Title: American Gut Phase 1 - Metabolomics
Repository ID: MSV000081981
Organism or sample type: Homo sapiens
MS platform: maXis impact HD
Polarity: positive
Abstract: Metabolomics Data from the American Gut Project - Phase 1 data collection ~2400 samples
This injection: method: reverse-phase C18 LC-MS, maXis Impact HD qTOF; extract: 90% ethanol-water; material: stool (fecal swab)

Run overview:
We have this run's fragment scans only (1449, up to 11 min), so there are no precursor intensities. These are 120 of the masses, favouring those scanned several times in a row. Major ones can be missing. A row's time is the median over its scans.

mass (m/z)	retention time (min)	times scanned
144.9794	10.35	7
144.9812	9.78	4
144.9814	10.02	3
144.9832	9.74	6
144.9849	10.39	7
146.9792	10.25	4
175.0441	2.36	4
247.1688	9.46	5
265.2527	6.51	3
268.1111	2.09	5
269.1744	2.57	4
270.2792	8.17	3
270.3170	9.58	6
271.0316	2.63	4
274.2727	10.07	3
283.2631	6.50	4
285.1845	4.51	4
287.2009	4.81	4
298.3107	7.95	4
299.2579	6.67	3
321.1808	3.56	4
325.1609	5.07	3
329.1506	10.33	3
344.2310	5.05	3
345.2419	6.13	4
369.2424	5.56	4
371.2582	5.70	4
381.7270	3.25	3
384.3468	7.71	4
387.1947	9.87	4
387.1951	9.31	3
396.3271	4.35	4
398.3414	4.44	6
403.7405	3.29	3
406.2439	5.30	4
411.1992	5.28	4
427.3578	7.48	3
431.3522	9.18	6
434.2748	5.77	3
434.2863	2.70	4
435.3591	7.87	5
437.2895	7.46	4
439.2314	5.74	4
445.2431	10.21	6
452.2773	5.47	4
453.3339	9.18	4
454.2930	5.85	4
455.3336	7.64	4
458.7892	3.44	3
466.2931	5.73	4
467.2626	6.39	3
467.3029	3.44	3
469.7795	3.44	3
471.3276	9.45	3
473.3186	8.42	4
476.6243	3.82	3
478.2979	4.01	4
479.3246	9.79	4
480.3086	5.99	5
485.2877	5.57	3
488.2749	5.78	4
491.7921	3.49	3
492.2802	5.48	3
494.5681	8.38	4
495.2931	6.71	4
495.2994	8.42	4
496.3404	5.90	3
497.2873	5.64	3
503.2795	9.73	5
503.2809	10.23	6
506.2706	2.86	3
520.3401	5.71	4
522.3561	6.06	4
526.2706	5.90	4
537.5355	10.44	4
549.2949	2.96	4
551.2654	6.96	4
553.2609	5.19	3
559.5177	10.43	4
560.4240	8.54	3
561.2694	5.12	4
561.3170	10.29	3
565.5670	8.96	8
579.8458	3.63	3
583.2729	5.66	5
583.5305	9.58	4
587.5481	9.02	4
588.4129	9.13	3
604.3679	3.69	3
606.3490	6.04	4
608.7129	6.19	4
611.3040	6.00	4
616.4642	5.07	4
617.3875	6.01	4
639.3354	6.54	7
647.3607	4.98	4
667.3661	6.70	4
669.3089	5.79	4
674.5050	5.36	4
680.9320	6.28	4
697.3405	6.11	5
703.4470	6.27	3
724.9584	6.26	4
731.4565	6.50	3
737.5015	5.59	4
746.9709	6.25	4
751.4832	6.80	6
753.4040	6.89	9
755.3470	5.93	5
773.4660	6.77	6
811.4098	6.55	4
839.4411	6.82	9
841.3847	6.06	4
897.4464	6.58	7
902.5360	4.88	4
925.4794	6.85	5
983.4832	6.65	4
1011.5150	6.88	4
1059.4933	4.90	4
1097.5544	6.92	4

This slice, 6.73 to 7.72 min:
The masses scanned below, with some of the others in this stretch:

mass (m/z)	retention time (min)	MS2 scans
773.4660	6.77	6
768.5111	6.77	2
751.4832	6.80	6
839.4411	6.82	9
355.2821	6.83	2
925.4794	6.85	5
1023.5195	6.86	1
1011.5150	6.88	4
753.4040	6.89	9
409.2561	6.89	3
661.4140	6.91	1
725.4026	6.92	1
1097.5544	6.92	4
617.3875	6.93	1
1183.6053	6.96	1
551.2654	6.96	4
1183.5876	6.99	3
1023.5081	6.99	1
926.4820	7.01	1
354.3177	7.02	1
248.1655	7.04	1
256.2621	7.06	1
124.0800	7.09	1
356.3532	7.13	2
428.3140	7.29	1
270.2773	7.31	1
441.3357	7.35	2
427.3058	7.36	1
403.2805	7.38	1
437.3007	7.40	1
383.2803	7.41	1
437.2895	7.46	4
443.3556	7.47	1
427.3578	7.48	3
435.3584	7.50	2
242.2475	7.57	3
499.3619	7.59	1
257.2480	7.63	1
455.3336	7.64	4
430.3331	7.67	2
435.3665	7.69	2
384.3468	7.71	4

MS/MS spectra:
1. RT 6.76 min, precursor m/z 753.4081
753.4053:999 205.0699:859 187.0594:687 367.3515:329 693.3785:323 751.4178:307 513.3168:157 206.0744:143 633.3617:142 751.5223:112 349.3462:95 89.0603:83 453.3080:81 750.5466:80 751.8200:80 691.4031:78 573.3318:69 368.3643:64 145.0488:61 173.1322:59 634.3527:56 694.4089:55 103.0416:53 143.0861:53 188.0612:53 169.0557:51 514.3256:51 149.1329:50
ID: By mass alone: 173.1322 C13H17+, 149.1329 C11H17+, 143.0861 C11H11+, 89.0603 C4H9O2+. No confident formula. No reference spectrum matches.

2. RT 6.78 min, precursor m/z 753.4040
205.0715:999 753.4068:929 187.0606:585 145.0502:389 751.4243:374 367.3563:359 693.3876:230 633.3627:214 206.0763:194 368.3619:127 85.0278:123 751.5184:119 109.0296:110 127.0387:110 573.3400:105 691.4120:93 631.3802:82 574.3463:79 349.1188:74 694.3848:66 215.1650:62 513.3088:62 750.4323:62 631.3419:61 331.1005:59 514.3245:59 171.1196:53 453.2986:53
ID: Neutral losses: C6H12O6 to 573.3400. By mass alone: 85.0278 C4H5O2+. No confident formula. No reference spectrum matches.

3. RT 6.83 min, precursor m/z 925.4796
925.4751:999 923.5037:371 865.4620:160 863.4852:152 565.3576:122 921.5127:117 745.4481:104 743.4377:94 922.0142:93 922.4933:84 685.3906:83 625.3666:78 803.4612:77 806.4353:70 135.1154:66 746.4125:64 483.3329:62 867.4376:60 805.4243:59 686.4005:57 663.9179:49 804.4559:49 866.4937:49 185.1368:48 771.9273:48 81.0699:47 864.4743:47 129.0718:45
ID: Ion formula probably C45H74NaO18+. This scan alone may not settle the call.

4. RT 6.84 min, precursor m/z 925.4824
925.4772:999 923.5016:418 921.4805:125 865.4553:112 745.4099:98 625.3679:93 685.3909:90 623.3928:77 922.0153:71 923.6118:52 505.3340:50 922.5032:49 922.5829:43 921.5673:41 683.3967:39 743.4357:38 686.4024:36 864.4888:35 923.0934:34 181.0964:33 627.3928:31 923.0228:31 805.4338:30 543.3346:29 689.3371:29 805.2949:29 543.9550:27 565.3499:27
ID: Ion formula probably C45H74NaO18+. This scan alone may not settle the call.

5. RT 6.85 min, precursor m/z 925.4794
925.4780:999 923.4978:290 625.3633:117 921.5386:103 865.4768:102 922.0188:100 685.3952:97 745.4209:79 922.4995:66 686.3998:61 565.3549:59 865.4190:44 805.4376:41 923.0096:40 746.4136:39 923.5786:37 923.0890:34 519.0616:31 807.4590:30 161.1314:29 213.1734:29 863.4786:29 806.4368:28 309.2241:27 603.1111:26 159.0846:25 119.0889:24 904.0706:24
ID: Ion formula probably C45H74NaO18+. This scan alone may not settle the call.

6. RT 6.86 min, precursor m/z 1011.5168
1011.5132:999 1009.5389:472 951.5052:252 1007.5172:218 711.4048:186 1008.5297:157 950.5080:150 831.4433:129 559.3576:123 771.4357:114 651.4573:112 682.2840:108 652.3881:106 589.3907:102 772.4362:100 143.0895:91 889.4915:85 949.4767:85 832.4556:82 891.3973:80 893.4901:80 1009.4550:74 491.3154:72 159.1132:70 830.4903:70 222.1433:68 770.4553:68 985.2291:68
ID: Ion formula probably C49H80NaO20+. This scan alone may not settle the call.

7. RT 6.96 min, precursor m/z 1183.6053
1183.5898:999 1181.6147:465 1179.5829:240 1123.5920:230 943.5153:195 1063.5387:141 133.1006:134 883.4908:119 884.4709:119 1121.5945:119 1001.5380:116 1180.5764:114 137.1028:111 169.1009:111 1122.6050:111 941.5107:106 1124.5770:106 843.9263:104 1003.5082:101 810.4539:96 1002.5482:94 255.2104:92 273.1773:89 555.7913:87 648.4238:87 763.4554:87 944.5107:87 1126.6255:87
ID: By mass alone: 169.1009 C13H13+, 133.1006 C10H13+. No confident formula. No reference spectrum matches.

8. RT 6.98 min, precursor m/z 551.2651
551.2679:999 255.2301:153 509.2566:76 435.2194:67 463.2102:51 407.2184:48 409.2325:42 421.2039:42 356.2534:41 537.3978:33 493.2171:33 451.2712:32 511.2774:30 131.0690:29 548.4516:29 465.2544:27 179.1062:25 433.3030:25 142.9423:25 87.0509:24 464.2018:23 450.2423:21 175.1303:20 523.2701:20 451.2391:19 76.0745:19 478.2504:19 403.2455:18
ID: Neutral losses: CO to 523.2701. By mass alone: 76.0745 C3H10NO+. No confident formula. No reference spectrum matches.

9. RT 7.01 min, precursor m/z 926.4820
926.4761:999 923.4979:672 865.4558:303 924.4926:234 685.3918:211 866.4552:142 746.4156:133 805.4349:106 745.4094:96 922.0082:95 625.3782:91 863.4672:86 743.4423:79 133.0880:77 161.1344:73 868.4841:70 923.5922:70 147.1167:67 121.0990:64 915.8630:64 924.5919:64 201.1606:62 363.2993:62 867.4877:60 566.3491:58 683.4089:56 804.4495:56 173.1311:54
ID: Ion formula probably C45H74NaO18+. What was isolated is the M+1 isotope of that ion.

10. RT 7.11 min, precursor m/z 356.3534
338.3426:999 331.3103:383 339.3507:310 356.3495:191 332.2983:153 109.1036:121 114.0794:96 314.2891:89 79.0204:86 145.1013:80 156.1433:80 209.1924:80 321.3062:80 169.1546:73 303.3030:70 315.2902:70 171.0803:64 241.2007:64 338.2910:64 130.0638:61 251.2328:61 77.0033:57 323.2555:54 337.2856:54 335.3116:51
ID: Ion formula probably C22H46NO2+.
Annotated peaks:
356.3495 C22H46NO2+ (precursor)
338.3426 C22H44NO+ loss of H2O
303.3030 C22H39+ loss of 2 H2O + NH3
Candidates for C22H45NO2 [M+H]+, with the chance of each:
N-butyl-12-hydroxyoctadecanamide, CCCCCCC(O)CCCCCCCCCCC(=O)NCCCC: 0.05
6-(hexadecylamino)hexanoic acid, CCCCCCCCCCCCCCCCNCCCCCC(=O)O: 0.04
something else: 0.91

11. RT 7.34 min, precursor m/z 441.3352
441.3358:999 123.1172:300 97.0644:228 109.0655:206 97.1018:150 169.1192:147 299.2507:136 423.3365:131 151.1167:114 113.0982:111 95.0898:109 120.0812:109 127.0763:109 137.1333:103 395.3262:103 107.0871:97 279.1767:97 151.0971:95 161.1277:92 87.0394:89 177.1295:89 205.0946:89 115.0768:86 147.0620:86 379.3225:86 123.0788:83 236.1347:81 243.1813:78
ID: By mass alone: 123.1172 C9H15+, 120.0812 C8H10N+, 109.0655 C7H9O+, 97.1018 C7H13+. No confident formula. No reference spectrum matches.

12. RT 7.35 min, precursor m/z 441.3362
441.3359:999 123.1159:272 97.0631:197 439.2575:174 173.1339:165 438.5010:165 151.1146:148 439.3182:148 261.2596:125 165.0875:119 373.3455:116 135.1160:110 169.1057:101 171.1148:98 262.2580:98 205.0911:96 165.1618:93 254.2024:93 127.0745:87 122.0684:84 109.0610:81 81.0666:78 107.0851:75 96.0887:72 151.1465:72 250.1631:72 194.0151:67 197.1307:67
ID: Composition C29H45O3+; not identified further.

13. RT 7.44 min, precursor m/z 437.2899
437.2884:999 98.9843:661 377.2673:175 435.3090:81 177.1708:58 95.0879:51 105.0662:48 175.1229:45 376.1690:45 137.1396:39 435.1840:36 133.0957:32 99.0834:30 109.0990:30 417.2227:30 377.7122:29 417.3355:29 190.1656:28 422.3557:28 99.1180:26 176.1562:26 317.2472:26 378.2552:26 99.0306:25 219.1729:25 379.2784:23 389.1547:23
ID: Ion formula probably C25H41O6+. This scan alone may not settle the call.

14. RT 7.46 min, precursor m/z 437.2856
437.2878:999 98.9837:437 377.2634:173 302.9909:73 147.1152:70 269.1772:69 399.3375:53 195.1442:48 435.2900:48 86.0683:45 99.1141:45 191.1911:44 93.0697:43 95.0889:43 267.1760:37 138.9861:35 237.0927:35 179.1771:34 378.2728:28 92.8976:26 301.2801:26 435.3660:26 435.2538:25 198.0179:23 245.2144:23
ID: Ion C23H42NaO6+, likely [M+Na]+ of C23H42O6; structure open. This scan alone may not settle the call.
Annotated peaks:
437.2878 C23H42NaO6+ (precursor)
377.2634 C21H38NaO4+ loss of C2H4O2
93.0697 C7H9+
Candidates for C23H42O6 [M+Na]+, with the chance of each:
CCCCCCCCCCCCCCC(OC(C)=O)C(COC(C)=O)OC(C)=O (in silico): 0.05
methyl 9,10-diacetyloxyoctadecanoate, CCCCCCCCC(OC(C)=O)C(CCCCCCCC(=O)OC)OC(C)=O: 0.04
something else: 0.91

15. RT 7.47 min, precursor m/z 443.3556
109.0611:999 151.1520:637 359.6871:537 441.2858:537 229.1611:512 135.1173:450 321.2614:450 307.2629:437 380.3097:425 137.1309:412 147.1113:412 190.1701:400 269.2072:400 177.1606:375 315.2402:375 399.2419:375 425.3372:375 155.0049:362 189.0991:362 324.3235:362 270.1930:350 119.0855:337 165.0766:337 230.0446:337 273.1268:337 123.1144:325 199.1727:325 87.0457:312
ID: By mass alone: 135.1173 C10H15+, 119.0855 C9H11+. No confident formula. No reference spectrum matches.

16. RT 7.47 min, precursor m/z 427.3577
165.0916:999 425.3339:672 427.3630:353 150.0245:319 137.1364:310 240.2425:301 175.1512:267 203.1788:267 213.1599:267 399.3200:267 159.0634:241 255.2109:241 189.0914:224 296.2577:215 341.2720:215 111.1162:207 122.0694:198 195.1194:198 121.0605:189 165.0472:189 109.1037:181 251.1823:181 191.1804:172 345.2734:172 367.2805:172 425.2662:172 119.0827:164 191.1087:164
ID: Ion formula probably C29H47O2+.

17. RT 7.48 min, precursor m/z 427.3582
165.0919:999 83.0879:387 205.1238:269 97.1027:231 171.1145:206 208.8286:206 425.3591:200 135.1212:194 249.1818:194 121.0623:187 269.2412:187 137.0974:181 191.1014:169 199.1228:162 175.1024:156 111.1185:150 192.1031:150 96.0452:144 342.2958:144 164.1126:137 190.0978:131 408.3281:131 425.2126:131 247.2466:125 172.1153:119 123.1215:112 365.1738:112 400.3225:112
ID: Ion formula probably C29H47O2+.

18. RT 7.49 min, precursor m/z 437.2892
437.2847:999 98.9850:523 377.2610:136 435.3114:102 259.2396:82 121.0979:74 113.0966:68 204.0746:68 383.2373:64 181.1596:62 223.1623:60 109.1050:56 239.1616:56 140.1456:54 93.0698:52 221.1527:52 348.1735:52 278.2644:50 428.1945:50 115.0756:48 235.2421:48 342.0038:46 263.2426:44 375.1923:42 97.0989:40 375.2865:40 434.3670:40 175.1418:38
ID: By mass alone: 115.0756 C6H11O2+, 113.0966 C7H13O+, 93.0698 C7H9+. No confident formula. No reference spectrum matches.

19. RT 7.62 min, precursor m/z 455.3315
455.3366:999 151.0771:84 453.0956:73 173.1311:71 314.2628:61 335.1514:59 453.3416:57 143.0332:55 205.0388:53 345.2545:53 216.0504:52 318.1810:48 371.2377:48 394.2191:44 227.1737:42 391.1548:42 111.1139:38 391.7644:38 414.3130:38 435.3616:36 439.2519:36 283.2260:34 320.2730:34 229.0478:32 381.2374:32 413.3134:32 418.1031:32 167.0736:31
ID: Ion formula probably C24H48NaO6+. This ion alone may not settle the call.

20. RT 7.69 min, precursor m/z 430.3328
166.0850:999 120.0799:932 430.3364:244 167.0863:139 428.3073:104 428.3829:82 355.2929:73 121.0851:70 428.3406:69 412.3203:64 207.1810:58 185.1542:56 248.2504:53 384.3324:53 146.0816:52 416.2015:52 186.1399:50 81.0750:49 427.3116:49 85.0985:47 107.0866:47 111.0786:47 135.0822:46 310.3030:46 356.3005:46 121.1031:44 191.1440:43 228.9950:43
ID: Composition C27H44NO3+; not identified further.
Annotated peaks:
412.3203 C27H42NO2+ loss of H2O
185.1542 C11H21O2+
166.0850 C9H12NO2+
146.0816 C6H12NO3+
120.0799 C8H10N+

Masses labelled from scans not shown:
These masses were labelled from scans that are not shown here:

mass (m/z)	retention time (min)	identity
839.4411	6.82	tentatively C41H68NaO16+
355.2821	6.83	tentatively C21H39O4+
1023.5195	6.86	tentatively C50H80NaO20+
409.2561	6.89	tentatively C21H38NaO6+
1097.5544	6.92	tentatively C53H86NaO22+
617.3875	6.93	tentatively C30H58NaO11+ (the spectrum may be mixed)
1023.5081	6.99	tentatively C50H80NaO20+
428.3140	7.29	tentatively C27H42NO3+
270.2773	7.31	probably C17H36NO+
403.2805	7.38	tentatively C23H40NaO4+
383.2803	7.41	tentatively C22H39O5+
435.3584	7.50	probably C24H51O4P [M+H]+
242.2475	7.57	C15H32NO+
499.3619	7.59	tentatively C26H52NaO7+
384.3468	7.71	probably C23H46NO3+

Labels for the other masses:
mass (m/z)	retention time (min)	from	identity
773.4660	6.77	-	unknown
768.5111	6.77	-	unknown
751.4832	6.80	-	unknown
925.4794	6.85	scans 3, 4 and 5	tentatively C45H74NaO18+
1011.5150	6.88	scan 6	tentatively C49H80NaO20+
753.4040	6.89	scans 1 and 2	unknown
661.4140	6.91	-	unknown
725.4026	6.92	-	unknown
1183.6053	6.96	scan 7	unknown
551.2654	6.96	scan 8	unknown
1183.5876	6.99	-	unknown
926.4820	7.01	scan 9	perhaps an isotope peak of C45H74NaO18+
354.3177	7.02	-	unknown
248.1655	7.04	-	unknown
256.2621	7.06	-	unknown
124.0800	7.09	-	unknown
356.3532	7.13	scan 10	tentatively C22H46NO2+
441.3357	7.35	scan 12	probably C29H45O3+
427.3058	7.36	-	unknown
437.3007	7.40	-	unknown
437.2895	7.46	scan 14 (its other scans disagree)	probably C23H42O6 [M+Na]+
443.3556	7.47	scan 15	unknown
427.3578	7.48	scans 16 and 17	tentatively C29H47O2+
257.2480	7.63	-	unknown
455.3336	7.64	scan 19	tentatively C24H48NaO6+
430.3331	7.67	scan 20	C27H44NO3+
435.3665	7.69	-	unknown